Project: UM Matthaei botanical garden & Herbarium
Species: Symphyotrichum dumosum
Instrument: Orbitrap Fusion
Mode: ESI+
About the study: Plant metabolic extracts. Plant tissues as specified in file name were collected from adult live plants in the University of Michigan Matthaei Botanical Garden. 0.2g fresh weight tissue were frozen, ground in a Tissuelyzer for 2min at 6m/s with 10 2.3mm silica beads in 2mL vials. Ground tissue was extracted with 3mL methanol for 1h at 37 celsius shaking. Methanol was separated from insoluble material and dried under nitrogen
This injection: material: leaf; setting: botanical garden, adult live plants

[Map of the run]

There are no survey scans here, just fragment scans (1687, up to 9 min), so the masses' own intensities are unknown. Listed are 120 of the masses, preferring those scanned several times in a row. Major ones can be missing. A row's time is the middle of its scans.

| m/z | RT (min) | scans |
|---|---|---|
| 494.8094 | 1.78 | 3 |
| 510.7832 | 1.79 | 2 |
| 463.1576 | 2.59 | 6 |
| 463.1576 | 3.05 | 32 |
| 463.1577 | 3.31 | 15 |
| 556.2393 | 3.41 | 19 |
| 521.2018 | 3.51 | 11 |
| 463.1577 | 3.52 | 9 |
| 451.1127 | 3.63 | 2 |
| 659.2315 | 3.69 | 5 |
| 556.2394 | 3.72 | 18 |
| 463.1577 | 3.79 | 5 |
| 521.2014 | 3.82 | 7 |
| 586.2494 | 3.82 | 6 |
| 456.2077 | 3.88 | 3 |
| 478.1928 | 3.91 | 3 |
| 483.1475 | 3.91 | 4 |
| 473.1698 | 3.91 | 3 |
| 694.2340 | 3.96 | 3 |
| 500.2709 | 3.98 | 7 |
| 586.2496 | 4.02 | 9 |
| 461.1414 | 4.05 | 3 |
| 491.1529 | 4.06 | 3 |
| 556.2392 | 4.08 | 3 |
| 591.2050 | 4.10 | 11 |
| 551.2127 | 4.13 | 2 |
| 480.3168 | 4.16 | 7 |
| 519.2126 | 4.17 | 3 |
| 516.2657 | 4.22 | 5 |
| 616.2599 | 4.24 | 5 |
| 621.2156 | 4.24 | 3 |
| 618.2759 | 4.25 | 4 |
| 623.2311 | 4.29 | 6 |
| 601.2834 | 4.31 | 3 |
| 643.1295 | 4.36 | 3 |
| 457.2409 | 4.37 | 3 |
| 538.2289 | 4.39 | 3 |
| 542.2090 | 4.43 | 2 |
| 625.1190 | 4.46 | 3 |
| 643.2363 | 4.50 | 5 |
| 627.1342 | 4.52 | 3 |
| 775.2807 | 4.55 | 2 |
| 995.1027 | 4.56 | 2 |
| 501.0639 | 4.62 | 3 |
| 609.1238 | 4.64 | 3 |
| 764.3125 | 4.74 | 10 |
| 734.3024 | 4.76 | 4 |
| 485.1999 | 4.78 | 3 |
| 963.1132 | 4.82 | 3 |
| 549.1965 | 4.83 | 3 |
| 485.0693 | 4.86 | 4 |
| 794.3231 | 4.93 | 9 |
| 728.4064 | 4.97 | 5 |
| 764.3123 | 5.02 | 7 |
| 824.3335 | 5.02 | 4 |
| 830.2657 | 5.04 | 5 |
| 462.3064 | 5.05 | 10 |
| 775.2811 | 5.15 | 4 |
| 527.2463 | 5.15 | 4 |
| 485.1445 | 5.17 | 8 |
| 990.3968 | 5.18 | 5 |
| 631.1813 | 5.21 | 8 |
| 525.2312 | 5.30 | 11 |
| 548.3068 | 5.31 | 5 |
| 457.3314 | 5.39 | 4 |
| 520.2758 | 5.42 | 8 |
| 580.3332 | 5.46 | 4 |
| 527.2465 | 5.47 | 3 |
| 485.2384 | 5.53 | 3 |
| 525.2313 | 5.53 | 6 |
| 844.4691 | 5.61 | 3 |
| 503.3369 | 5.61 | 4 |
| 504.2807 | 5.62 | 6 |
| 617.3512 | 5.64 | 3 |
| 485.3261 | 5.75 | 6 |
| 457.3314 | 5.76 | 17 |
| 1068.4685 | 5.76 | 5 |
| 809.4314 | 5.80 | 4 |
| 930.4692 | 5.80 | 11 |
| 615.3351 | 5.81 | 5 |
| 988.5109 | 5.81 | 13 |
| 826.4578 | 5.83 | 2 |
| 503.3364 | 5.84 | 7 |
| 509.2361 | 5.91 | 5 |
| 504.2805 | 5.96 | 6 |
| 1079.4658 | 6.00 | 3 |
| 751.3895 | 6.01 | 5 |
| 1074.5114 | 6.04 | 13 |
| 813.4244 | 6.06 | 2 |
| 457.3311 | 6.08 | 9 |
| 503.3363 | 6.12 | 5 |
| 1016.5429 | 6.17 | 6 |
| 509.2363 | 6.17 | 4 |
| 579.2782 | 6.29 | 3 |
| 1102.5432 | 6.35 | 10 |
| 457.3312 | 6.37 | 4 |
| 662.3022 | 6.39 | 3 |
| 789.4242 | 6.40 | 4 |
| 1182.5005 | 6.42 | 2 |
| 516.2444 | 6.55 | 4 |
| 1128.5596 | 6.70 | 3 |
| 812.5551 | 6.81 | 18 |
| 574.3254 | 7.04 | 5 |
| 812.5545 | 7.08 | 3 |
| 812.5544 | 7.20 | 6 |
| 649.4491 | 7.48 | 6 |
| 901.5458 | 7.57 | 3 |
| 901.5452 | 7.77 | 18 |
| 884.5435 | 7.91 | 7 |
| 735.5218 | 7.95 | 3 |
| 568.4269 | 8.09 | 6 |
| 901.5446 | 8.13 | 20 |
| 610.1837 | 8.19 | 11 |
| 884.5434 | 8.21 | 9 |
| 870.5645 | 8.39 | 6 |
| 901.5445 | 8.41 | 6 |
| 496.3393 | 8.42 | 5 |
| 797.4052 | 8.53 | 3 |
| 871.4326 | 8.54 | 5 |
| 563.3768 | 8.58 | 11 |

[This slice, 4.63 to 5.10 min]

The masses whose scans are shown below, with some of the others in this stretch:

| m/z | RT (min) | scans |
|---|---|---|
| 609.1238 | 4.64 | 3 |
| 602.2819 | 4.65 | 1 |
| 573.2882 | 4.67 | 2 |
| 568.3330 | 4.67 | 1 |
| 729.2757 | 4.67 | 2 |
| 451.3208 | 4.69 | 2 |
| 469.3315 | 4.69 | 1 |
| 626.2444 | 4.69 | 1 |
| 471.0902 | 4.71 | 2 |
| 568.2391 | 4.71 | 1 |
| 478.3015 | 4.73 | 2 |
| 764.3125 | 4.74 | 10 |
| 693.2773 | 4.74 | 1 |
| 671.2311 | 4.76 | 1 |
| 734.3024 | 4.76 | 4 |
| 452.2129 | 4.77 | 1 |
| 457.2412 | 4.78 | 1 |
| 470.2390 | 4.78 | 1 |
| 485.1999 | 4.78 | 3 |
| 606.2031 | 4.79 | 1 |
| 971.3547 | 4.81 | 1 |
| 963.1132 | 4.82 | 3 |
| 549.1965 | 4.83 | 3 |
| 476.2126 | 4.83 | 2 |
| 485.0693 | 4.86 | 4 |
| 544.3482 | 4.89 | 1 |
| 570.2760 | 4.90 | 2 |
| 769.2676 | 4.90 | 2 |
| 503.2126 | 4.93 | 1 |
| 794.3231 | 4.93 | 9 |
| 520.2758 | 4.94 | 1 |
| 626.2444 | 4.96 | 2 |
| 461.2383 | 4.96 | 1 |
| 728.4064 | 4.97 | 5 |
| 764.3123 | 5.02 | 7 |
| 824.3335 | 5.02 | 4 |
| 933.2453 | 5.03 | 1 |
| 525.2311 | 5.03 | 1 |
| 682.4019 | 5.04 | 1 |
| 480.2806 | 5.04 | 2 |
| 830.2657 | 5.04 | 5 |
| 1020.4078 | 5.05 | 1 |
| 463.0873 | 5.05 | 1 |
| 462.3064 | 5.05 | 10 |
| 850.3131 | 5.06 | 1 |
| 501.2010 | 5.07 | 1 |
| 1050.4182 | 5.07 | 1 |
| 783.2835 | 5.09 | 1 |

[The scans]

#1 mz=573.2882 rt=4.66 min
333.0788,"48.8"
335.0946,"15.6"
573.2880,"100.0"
Likely formula C26H46O12 ([M+Na]+, ion C26H46NaO12+). Confidence 0.97.
Assigned peaks: 333.0788 C11H18NaO10+; 335.0946 C11H20NaO10+; 573.2880 C26H46NaO12+ (precursor)

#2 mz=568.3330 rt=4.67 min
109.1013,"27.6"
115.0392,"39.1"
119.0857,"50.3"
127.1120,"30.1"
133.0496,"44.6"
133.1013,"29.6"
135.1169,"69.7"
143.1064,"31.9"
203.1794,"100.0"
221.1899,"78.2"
Appears at about the same time as scan 1, and together they fit one molecule, C26H46O12, as [M+Na]+ there and [M+NH4]+ here. The ion is then C26H50NO12+.
Assigned peaks: 109.1013 C8H13+; 115.0392 C5H7O3+; 119.0857 C9H11+; 127.1120 C8H15O+; 133.0496 C5H9O4+; 133.1013 C10H13+; 135.1169 C10H15+; 143.1064 C8H15O2+; 203.1794 C15H23+; 221.1899 C15H25O+

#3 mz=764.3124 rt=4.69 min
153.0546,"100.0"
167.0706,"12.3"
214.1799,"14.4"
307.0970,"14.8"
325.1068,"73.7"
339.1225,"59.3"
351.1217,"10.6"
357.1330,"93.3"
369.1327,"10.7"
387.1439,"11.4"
Likely formula C37H46O16 ([M+NH4]+, ion C37H50NO16+). Confidence 0.97. Class: 2-arylbenzofuran flavonoids.
Assigned peaks: 153.0546 C8H9O3+; 167.0706 C9H11O3+; 214.1799 C12H24NO2+; 307.0970 C19H15O4+; 325.1068 C19H17O5+; 339.1225 C20H19O5+; 351.1217 C21H19O5+; 357.1330 C20H21O6+; 369.1327 C21H21O6+; 387.1439 C21H23O7+
Structure candidates for C37H46O16 [M+NH4]+, most likely first: COc1cc(C(O)C(CO)Oc2c(OC)cc(C3Oc4c(OC)cc(C=CCO)cc4C3COC3OC(CO)C(O)C(O)C3O)cc2OC)ccc1O, p=0.12; COc1cc(C(O)C(CO)Oc2c(OC)cc(C3Oc4c(OC)cc(C=CCO)cc4C3CO)cc2OC)ccc1OC1OC(CO)C(O)C(O)C1O (in silico), p=0.03; none of these, p=0.85

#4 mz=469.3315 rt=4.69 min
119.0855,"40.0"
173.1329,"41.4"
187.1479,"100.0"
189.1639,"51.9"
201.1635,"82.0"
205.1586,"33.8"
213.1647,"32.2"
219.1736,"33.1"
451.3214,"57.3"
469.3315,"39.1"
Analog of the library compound (C=C(C)C1CCC2(C(=O)O)CCC3(C)C(CCC4C5(C)CCC(=O)C(C)(C)C5C(O)CC43C)C12); mass difference -2.0157, -H2. (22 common, 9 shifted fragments) Likely C30H44O4, observed as [M+H]+. The formula is firmer than the structure.
Assigned peaks: 119.0855 C9H11+; 173.1329 C13H17+; 187.1479 C14H19+; 189.1639 C14H21+; 201.1635 C15H21+; 205.1586 C14H21O+; 213.1647 C16H21+; 219.1736 C15H23O+; 451.3214 C30H43O3+ loss of H2O; 469.3315 C30H45O4+ (precursor)

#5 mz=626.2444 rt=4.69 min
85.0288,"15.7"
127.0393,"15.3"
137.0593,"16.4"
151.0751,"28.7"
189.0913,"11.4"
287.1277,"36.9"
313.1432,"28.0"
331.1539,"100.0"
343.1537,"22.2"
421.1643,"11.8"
Likely formula C29H36O14 ([M+NH4]+, ion C29H40NO14+). Confidence 0.94.
Assigned peaks: 85.0288 C4H5O2+; 127.0393 C6H7O3+; 137.0593 C8H9O2+; 151.0751 C9H11O2+; 189.0913 C12H13O2+; 287.1277 C17H19O4+; 313.1432 C19H21O4+; 331.1539 C19H23O5+; 343.1537 C20H23O5+
Structure candidates for C29H36O14 [M+NH4]+, most likely first: COc1cc(C2Oc3c(OC)cc(CCCO)cc3C2COC2OC(COC(=O)CC(=O)O)C(O)C(O)C2O)ccc1O (in silico), p=0.21; none of these, p=0.79

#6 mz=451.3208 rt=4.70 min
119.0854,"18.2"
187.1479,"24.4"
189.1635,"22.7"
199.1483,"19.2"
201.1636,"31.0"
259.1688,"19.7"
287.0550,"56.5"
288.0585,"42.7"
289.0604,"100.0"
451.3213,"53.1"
Appears at about the same time as scan 4, and the two masses fit one molecule, C30H44O4, as [M+H]+ there and [M+H-H2O]+ here. The ion is then C30H43O3+.
Assigned peaks: 119.0854 C9H11+; 187.1479 C14H19+; 189.1635 C14H21+; 199.1483 C15H19+; 201.1636 C15H21+; 259.1688 C17H23O2+ loss of C13H20O; 451.3213 C30H43O3+ (precursor)

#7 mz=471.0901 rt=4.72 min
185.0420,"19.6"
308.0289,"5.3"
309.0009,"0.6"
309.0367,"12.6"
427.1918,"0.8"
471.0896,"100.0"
Likely Kaempferol-3-O-glucoside, O=c1c(OC2OC(CO)C(O)C(O)C2O)c(-c2ccc(O)cc2)oc2cc(O)cc(O)c12 or a close isomer (C21H20O11, [M+Na]+). Confidence 0.80.
Assigned peaks: 185.0420 C6H10NaO5+; 308.0289 C15H9NaO6+•; 309.0367 C15H10NaO6+ loss of C6H10O5; 471.0896 C21H20NaO11+ (precursor)

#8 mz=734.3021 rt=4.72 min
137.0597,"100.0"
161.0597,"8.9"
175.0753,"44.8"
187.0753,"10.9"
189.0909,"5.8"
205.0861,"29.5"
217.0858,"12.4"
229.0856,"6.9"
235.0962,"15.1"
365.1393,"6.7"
Likely formula C36H44O15 ([M+NH4]+, ion C36H48NO15+). Confidence 0.98.
Assigned peaks: 137.0597 C8H9O2+; 161.0597 C10H9O2+; 175.0753 C11H11O2+; 187.0753 C12H11O2+; 189.0909 C12H13O2+; 205.0861 C12H13O3+; 217.0858 C13H13O3+; 229.0856 C14H13O3+; 235.0962 C13H15O4+; 365.1393 C22H21O5+

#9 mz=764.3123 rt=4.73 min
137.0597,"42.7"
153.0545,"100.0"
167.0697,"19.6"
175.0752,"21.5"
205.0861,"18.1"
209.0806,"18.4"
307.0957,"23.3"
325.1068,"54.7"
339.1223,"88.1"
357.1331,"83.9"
Likely formula C37H46O16 ([M+NH4]+, ion C37H50NO16+). Confidence 0.92.
Assigned peaks: 137.0597 C8H9O2+; 153.0545 C8H9O3+; 167.0697 C9H11O3+; 175.0752 C11H11O2+; 205.0861 C12H13O3+; 209.0806 C11H13O4+; 307.0957 C19H15O4+; 325.1068 C19H17O5+; 339.1223 C20H19O5+; 357.1331 C20H21O6+

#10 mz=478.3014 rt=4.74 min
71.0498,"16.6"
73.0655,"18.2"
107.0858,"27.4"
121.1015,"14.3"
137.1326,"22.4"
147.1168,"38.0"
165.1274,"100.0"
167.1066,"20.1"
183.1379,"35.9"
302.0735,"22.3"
Likely formula C23H40O9 ([M+NH4]+, ion C23H44NO9+). This scan alone may not settle the call. Confidence 0.84.
Assigned peaks: 71.0498 C4H7O+; 73.0655 C4H9O+; 107.0858 C8H11+; 121.1015 C9H13+; 137.1326 C10H17+; 147.1168 C11H15+; 165.1274 C11H17O+; 167.1066 C10H15O2+; 183.1379 C11H19O2+

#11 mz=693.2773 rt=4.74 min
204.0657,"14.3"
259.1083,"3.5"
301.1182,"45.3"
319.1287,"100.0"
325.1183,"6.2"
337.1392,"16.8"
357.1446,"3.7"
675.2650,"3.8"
Likely formula C35H40N4O11 ([M+H]+, ion C35H41N4O11+). Confidence 0.74. Class: Tetrapyrroles and derivatives.
Assigned peaks: 204.0657 C11H10NO3+; 301.1182 C16H17N2O4+; 319.1287 C16H19N2O5+; 325.1183 C18H17N2O4+; 337.1392 C16H21N2O6+
Structure candidates for C35H40N4O11 [M+H]+, most likely first: COC(=O)C1C(=O)c2c([nH]c(Cc3[nH]c(C=O)c(C)c3CCO)c2C)C1c1[nH]c(C=C2NC(=O)C(C(O)CO)=C2CO)c(C)c1CCC(=O)O (in silico), p=0.11; none of these, p=0.89

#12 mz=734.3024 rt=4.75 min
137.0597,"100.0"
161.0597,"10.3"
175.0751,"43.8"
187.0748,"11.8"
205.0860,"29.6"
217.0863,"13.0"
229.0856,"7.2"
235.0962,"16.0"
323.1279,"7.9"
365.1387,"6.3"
Likely formula C36H44O15 ([M+NH4]+, ion C36H48NO15+). Confidence 0.98.
Assigned peaks: 137.0597 C8H9O2+; 161.0597 C10H9O2+; 175.0751 C11H11O2+; 187.0748 C12H11O2+; 205.0860 C12H13O3+; 217.0863 C13H13O3+; 229.0856 C14H13O3+; 235.0962 C13H15O4+; 323.1279 C20H19O4+; 365.1387 C22H21O5+

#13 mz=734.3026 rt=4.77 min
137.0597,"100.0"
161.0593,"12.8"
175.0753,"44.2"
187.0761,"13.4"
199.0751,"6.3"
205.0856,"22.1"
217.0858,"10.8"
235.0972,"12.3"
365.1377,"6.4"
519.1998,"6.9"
Likely formula C36H44O15 ([M+NH4]+, ion C36H48NO15+). Confidence 0.98.
Assigned peaks: 137.0597 C8H9O2+; 161.0593 C10H9O2+; 175.0753 C11H11O2+; 187.0761 C12H11O2+; 199.0751 C13H11O2+; 205.0856 C12H13O3+; 217.0858 C13H13O3+; 235.0972 C13H15O4+; 365.1377 C22H21O5+

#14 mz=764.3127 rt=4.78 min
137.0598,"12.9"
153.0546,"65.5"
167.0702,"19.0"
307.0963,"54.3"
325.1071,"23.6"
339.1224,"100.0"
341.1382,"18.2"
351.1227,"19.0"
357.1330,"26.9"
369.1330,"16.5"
Likely formula C37H46O16 ([M+NH4]+, ion C37H50NO16+). Confidence 0.94.
Assigned peaks: 137.0598 C8H9O2+; 153.0546 C8H9O3+; 167.0702 C9H11O3+; 307.0963 C19H15O4+; 325.1071 C19H17O5+; 339.1224 C20H19O5+; 341.1382 C20H21O5+; 351.1227 C21H19O5+; 357.1330 C20H21O6+; 369.1330 C21H21O6+

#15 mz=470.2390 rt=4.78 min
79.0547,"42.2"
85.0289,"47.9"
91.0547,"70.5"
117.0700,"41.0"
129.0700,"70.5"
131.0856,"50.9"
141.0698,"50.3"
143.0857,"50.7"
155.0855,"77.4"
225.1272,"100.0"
Likely formula C23H32O9 ([M+NH4]+, ion C23H36NO9+). Confidence 0.99.
Assigned peaks: 79.0547 C6H7+; 85.0289 C4H5O2+; 91.0547 C7H7+; 117.0700 C9H9+; 129.0700 C10H9+; 131.0856 C10H11+; 141.0698 C11H9+; 143.0857 C11H11+; 155.0855 C12H11+; 225.1272 C16H17O+

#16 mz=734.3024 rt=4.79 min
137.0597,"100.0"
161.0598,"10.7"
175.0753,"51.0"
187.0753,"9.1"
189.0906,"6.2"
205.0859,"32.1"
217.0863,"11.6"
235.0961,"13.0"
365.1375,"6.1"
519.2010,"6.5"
Likely formula C36H44O15 ([M+NH4]+, ion C36H48NO15+). Confidence 0.99.
Assigned peaks: 137.0597 C8H9O2+; 161.0598 C10H9O2+; 175.0753 C11H11O2+; 187.0753 C12H11O2+; 189.0906 C12H13O2+; 205.0859 C12H13O3+; 217.0863 C13H13O3+; 235.0961 C13H15O4+; 365.1375 C22H21O5+

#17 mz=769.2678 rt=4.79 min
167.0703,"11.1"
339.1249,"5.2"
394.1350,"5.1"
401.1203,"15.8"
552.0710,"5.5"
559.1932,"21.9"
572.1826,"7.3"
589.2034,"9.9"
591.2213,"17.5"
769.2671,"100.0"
Likely formula C37H46O16 ([M+Na]+, ion C37H46NaO16+). Confidence 0.94.
Assigned peaks: 167.0703 C9H11O3+; 339.1249 C11H24NaO10+; 401.1203 C19H22NaO8+; 552.0710 C21H21NaO16+•; 559.1932 C30H32NaO9+; 589.2034 C31H34NaO10+ loss of C6H12O6; 769.2671 C37H46NaO16+ (precursor)
Structure candidates for C37H46O16 [M+Na]+, most likely first: COc1cc(C(O)C(CO)Oc2c(OC)cc(C3Oc4c(OC)cc(C=CCOC5OC(CO)C(O)C(O)C5O)cc4C3CO)cc2OC)ccc1O (in silico), p=0.08; COc1cc(C(O)C(CO)Oc2c(OC)cc(C3Oc4c(OC)cc(C=CCO)cc4C3COC3OC(CO)C(O)C(O)C3O)cc2OC)ccc1O, p=0.04; none of these, p=0.88

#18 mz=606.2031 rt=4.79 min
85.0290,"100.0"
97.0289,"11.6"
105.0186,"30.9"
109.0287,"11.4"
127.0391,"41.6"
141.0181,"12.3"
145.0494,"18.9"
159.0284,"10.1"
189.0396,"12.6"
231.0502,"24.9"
Likely formula C25H32O16 ([M+NH4]+, ion C25H36NO16+). Confidence 0.95. Class: Organooxygen compounds.
Assigned peaks: 85.0290 C4H5O2+; 97.0289 C5H5O2+; 105.0186 C3H5O4+; 109.0287 C6H5O2+; 127.0391 C6H7O3+; 141.0181 C6H5O4+; 145.0494 C6H9O4+; 159.0284 C6H7O5+; 189.0396 C7H9O6+; 231.0502 C9H11O7+

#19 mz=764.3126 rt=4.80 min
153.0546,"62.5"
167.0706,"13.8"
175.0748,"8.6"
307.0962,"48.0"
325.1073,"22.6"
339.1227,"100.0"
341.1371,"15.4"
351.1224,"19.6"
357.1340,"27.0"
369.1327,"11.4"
Likely formula C37H46O16 ([M+NH4]+, ion C37H50NO16+). Confidence 0.94.
Assigned peaks: 153.0546 C8H9O3+; 167.0706 C9H11O3+; 175.0748 C11H11O2+; 307.0962 C19H15O4+; 325.1073 C19H17O5+; 339.1227 C20H19O5+; 341.1371 C20H21O5+; 351.1224 C21H19O5+; 357.1340 C20H21O6+; 369.1327 C21H21O6+

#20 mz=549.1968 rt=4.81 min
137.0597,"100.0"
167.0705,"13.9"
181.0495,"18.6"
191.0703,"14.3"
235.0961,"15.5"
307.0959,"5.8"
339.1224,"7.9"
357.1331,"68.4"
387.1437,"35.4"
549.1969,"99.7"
Ion formula C27H33O12+; adduct and structure open. Confidence 1.00.
Assigned peaks: 137.0597 C8H9O2+; 167.0705 C9H11O3+; 181.0495 C9H9O4+; 191.0703 C11H11O3+; 235.0961 C13H15O4+; 307.0959 C19H15O4+; 339.1224 C20H19O5+; 357.1331 C20H21O6+ loss of C7H12O6; 387.1437 C21H23O7+ loss of C6H10O5; 549.1969 C27H33O12+ (precursor)

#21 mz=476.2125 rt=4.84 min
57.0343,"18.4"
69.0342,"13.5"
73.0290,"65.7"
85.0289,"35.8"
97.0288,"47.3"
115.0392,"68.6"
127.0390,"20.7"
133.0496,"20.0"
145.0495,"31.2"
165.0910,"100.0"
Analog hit: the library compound | CC(C)=CCc1cc(OC2OC(COC3OCC(O)(CO)C3O)C(O)C(O)C2O)ccc1O | [M+NH4]+ | delta -14.0157 | -CH2. (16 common, 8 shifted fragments) So [M+NH4]+ of C21H30O11. The link is tentative.
Assigned peaks: 57.0343 C3H5O+; 69.0342 C4H5O+; 73.0290 C3H5O2+; 85.0289 C4H5O2+; 97.0288 C5H5O2+; 115.0392 C5H7O3+; 127.0390 C6H7O3+; 133.0496 C5H9O4+; 145.0495 C6H9O4+; 165.0910 C10H13O2+

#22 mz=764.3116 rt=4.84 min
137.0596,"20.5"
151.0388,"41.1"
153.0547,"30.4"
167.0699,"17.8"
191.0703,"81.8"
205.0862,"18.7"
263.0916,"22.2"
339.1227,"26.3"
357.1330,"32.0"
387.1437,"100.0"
[M+NH4]+ of C37H46O16; a weak lead is COc1cc(C2OC(c3cc(OC)c(OC(CO)C(O)c4ccc(OC5OC(CO)C(O)C(O)C5O)c(OC)c4)c(OC)c3)C3COCC23)ccc1O or something close to it. Confidence 0.52.
Assigned peaks: 137.0596 C8H9O2+; 151.0388 C8H7O3+; 153.0547 C8H9O3+; 167.0699 C9H11O3+; 191.0703 C11H11O3+; 205.0862 C12H13O3+; 263.0916 C14H15O5+; 339.1227 C20H19O5+; 357.1330 C20H21O6+; 387.1437 C21H23O7+

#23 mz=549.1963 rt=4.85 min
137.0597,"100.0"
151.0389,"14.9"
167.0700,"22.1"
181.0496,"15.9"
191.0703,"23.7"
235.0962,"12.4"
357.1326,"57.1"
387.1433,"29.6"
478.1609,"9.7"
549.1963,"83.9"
Ion formula C27H33O12+; adduct and structure open. Confidence 1.00.
Assigned peaks: 137.0597 C8H9O2+; 151.0389 C8H7O3+; 167.0700 C9H11O3+; 181.0496 C9H9O4+; 191.0703 C11H11O3+; 235.0962 C13H15O4+; 357.1326 C20H21O6+ loss of C7H12O6; 387.1433 C21H23O7+ loss of C6H10O5; 549.1963 C27H33O12+ (precursor)

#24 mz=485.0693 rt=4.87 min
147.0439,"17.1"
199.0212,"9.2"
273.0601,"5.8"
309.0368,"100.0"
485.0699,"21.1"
[M+Na]+ of C21H18O12; a weak lead is Kaempferol 3-glucuronide, O=C(O)C1OC(Oc2c(-c3ccc(O)cc3)oc3cc(O)cc(O)c3c2=O)C(O)C(O)C1O or something close to it. Confidence 0.60. Class: Flavonoids.
Assigned peaks: 147.0439 C9H7O2+; 199.0212 C6H8NaO6+; 273.0601 C11H13O8+; 309.0368 C15H10NaO6+ loss of C6H8O6; 485.0699 C21H18NaO12+ (precursor)

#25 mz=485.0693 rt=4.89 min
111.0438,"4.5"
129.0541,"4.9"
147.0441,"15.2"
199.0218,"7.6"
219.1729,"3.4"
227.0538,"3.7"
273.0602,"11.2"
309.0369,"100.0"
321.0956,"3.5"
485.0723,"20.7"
[M+Na]+ of C21H18O12; a weak lead is Kaempferol 3-glucuronide, O=C(O)C1OC(Oc2c(-c3ccc(O)cc3)oc3cc(O)cc(O)c3c2=O)C(O)C(O)C1O or something close to it. Confidence 0.58.
Assigned peaks: 111.0438 C6H7O2+; 129.0541 C6H9O3+; 147.0441 C9H7O2+; 199.0218 C6H8NaO6+; 273.0602 C11H13O8+; 309.0369 C15H10NaO6+ loss of C6H8O6; 485.0723 C21H18NaO12+ (precursor)

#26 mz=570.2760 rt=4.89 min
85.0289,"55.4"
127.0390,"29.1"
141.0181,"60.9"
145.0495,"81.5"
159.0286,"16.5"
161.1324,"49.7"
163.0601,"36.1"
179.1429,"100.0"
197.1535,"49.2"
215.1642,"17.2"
Likely formula C24H40O14 ([M+NH4]+, ion C24H44NO14+). Confidence 1.00.
Assigned peaks: 85.0289 C4H5O2+; 127.0390 C6H7O3+; 141.0181 C6H5O4+; 145.0495 C6H9O4+; 159.0286 C6H7O5+; 161.1324 C12H17+; 163.0601 C6H11O5+; 179.1429 C12H19O+; 197.1535 C12H21O2+; 215.1642 C12H23O3+

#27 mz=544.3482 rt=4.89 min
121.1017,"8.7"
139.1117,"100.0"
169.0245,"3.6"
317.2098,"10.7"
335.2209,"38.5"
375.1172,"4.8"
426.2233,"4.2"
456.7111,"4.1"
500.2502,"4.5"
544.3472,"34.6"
Ion formula probably C28H50NO9+. This scan alone may not settle the call. Confidence 0.89.
Assigned peaks: 121.1017 C9H13+; 139.1117 C9H15O+; 335.2209 C20H31O4+; 544.3472 C28H50NO9+ (precursor)

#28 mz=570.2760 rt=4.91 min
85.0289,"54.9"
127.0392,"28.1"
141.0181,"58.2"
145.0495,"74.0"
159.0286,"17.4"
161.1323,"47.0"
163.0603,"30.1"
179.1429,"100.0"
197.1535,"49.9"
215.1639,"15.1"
Likely formula C24H40O14 ([M+NH4]+, ion C24H44NO14+). Confidence 1.00.
Assigned peaks: 85.0289 C4H5O2+; 127.0392 C6H7O3+; 141.0181 C6H5O4+; 145.0495 C6H9O4+; 159.0286 C6H7O5+; 161.1323 C12H17+; 163.0603 C6H11O5+; 179.1429 C12H19O+; 197.1535 C12H21O2+; 215.1639 C12H23O3+

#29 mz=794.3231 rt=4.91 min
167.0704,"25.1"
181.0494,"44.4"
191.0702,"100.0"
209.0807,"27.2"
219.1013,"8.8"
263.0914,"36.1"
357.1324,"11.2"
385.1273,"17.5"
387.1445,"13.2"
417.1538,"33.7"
Likely formula C38H48O17 ([M+NH4]+, ion C38H52NO17+). Confidence 0.93.
Assigned peaks: 167.0704 C9H11O3+; 181.0494 C9H9O4+; 191.0702 C11H11O3+; 209.0807 C11H13O4+; 219.1013 C13H15O3+; 263.0914 C14H15O5+; 357.1324 C20H21O6+; 385.1273 C21H21O7+; 387.1445 C21H23O7+; 417.1538 C22H25O8+

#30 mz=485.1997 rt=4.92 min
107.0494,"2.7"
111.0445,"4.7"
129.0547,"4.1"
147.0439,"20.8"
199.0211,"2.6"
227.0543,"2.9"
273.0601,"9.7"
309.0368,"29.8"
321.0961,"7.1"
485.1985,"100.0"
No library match. No formula scored well. Fragments with one fitting formula: 129.0547 C6H9O3+, 111.0445 C6H7O2+, 107.0494 C7H7O+.

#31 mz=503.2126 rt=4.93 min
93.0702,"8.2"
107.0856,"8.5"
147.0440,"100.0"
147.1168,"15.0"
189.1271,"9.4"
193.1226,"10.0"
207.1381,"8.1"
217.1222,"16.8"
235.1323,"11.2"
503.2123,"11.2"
Ion formula probably C23H35O12+. Confidence 0.60.
Assigned peaks: 93.0702 C7H9+; 107.0856 C8H11+; 147.0440 C9H7O2+; 147.1168 C11H15+; 189.1271 C13H17O+; 193.1226 C12H17O2+; 207.1381 C13H19O2+; 217.1222 C14H17O2+; 235.1323 C14H19O3+; 503.2123 C23H35O12+ (precursor)

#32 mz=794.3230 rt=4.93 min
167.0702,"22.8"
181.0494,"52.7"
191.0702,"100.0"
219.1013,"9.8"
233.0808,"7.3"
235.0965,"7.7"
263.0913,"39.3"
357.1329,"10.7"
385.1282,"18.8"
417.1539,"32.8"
Likely formula C38H48O17 ([M+NH4]+, ion C38H52NO17+). Confidence 0.94.
Assigned peaks: 167.0702 C9H11O3+; 181.0494 C9H9O4+; 191.0702 C11H11O3+; 219.1013 C13H15O3+; 233.0808 C13H13O4+; 235.0965 C13H15O4+; 263.0913 C14H15O5+; 357.1329 C20H21O6+; 385.1282 C21H21O7+; 417.1539 C22H25O8+

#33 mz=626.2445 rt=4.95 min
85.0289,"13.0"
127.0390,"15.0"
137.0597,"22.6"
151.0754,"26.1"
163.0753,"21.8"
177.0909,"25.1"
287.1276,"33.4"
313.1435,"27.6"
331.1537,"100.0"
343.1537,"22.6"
Likely formula C29H36O14 ([M+NH4]+, ion C29H40NO14+). Confidence 0.95.
Assigned peaks: 85.0289 C4H5O2+; 127.0390 C6H7O3+; 137.0597 C8H9O2+; 151.0754 C9H11O2+; 163.0753 C10H11O2+; 177.0909 C11H13O2+; 287.1276 C17H19O4+; 313.1435 C19H21O4+; 331.1537 C19H23O5+; 343.1537 C20H23O5+
Structure candidates for C29H36O14 [M+NH4]+, most likely first: COc1cc(C2Oc3c(OC)cc(CCCO)cc3C2COC2OC(COC(=O)CC(=O)O)C(O)C(O)C2O)ccc1O (in silico), p=0.21; none of these, p=0.79

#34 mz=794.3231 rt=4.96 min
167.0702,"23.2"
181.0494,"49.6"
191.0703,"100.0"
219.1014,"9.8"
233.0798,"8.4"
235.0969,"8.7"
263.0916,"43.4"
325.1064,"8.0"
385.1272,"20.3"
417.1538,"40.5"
Likely formula C38H48O17 ([M+NH4]+, ion C38H52NO17+). Confidence 0.93.
Assigned peaks: 167.0702 C9H11O3+; 181.0494 C9H9O4+; 191.0703 C11H11O3+; 219.1014 C13H15O3+; 233.0798 C13H13O4+; 235.0969 C13H15O4+; 263.0916 C14H15O5+; 325.1064 C19H17O5+; 385.1272 C21H21O7+; 417.1538 C22H25O8+

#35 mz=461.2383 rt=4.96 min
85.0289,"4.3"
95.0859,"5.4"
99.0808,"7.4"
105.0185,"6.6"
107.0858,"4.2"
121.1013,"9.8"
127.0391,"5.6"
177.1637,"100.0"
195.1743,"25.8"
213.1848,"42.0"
Ion formula C22H37O10+; adduct and structure open. Confidence 1.00.
Assigned peaks: 85.0289 C4H5O2+; 95.0859 C7H11+; 99.0808 C6H11O+; 105.0185 C3H5O4+; 107.0858 C8H11+; 121.1013 C9H13+; 127.0391 C6H7O3+; 177.1637 C13H21+; 195.1743 C13H23O+; 213.1848 C13H25O2+

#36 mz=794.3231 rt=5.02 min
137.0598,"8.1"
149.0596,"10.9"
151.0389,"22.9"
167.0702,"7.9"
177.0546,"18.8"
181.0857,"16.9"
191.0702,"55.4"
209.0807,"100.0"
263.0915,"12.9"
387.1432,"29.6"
[M+NH4]+ of C38H48O17; a weak lead is COc1cc(C(O)C(CO)Oc2c(OC)cc(C3OC(c4cc(OC)c(O)c(OC)c4)C4COCC34)cc2OC)ccc1OC1OC(CO)C(O)C(O)C1O or something close to it. Confidence 0.52.
Assigned peaks: 137.0598 C8H9O2+; 149.0596 C9H9O2+; 151.0389 C8H7O3+; 167.0702 C9H11O3+; 177.0546 C10H9O3+; 181.0857 C10H13O3+; 191.0702 C11H11O3+; 209.0807 C11H13O4+; 263.0915 C14H15O5+; 387.1432 C21H23O7+

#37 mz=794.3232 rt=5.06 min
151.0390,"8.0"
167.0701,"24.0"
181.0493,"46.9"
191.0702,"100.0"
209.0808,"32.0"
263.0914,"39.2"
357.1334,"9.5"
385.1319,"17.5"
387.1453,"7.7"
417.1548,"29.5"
Likely formula C38H48O17 ([M+NH4]+, ion C38H52NO17+). Confidence 0.92.
Assigned peaks: 151.0390 C8H7O3+; 167.0701 C9H11O3+; 181.0493 C9H9O4+; 191.0702 C11H11O3+; 209.0808 C11H13O4+; 263.0914 C14H15O5+; 357.1334 C20H21O6+; 385.1319 C24H19NO4+•; 387.1453 C21H23O7+; 417.1548 C22H25O8+

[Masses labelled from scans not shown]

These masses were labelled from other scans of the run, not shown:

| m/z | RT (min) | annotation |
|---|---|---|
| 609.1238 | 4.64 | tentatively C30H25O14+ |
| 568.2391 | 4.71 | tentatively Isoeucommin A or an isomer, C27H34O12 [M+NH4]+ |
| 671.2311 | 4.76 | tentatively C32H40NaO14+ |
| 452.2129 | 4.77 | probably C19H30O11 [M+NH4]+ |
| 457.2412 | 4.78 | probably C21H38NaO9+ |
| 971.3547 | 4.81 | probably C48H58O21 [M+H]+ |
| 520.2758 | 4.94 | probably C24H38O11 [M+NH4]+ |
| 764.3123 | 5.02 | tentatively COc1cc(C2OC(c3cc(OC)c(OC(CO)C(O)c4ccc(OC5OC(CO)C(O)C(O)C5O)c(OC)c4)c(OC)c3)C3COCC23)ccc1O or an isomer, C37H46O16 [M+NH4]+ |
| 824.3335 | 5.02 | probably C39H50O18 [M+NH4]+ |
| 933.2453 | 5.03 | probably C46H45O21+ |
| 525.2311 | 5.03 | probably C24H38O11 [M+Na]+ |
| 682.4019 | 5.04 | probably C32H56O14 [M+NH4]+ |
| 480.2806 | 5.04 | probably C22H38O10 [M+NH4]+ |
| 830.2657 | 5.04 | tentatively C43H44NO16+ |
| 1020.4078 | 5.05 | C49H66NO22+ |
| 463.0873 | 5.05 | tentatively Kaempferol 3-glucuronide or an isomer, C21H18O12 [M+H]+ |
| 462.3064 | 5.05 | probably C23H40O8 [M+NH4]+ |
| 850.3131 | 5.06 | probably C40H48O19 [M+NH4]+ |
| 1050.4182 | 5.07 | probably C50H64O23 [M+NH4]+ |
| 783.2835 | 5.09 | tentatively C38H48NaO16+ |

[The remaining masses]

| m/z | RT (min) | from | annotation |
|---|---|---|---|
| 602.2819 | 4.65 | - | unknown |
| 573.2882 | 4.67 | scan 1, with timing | probably [M+Na]+ of the molecule that gives 568.3330 (C26H46O12) |
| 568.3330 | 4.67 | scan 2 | probably C26H46O12 [M+NH4]+ |
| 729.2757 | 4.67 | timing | probably [M+H-H2O]+ of the molecule that gives 764.3125 (C37H46O16) |
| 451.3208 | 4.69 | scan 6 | probably C30H43O3+ |
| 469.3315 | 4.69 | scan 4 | probably C30H44O4 [M+H]+ |
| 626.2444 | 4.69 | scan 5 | probably C29H36O14 [M+NH4]+ |
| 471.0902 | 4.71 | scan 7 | likely Kaempferol-3-O-glucoside or an isomer, C21H20O11 [M+Na]+ |
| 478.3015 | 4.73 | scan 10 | probably C23H40O9 [M+NH4]+ |
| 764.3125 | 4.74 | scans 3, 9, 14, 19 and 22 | tentatively COc1cc(C2OC(c3cc(OC)c(OC(CO)C(O)c4ccc(OC5OC(CO)C(O)C(O)C5O)c(OC)c4)c(OC)c3)C3COCC23)ccc1O or an isomer, C37H46O16 [M+NH4]+ |
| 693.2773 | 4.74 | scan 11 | probably C35H40N4O11 [M+H]+ |
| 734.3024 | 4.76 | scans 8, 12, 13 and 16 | probably C36H44O15 [M+NH4]+ |
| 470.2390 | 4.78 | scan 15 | probably C23H32O9 [M+NH4]+ |
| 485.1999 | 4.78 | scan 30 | unknown |
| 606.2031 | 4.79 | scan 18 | probably C25H32O16 [M+NH4]+ |
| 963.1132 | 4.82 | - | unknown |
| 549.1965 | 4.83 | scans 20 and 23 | C27H33O12+ |
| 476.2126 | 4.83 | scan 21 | probably C21H30O11 [M+NH4]+ |
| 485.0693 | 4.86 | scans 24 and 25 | tentatively Kaempferol 3-glucuronide or an isomer, C21H18O12 [M+Na]+ |
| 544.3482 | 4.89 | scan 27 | tentatively C28H50NO9+ |
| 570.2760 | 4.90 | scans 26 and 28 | probably C24H40O14 [M+NH4]+ |
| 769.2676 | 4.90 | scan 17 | probably C37H46O16 [M+Na]+ |
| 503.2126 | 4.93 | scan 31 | tentatively C23H35O12+ |
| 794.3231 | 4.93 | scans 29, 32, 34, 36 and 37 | tentatively COc1cc(C(O)C(CO)Oc2c(OC)cc(C3OC(c4cc(OC)c(O)c(OC)c4)C4COCC34)cc2OC)ccc1OC1OC(CO)C(O)C(O)C1O or an isomer, C38H48O17 [M+NH4]+ |
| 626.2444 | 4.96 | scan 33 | probably C29H36O14 [M+NH4]+ |
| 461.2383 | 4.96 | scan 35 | C22H37O10+ |
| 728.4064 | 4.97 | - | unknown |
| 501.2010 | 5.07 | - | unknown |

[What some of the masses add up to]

- At 4.67 min, 2 masses probably come from one molecule, C26H46O12: 568.3330 [M+NH4]+ and 573.2882 [M+Na]+.
- At 4.74 min, 2 masses probably come from one molecule, tentatively COc1cc(C2OC(c3cc(OC)c(OC(CO)C(O)c4ccc(OC5OC(CO)C(O)C(O)C5O)c(OC)c4)c(OC)c3)C3COCC23)ccc1O or an isomer (C37H46O16): 764.3125 [M+NH4]+ and 729.2757 [M+H-H2O]+.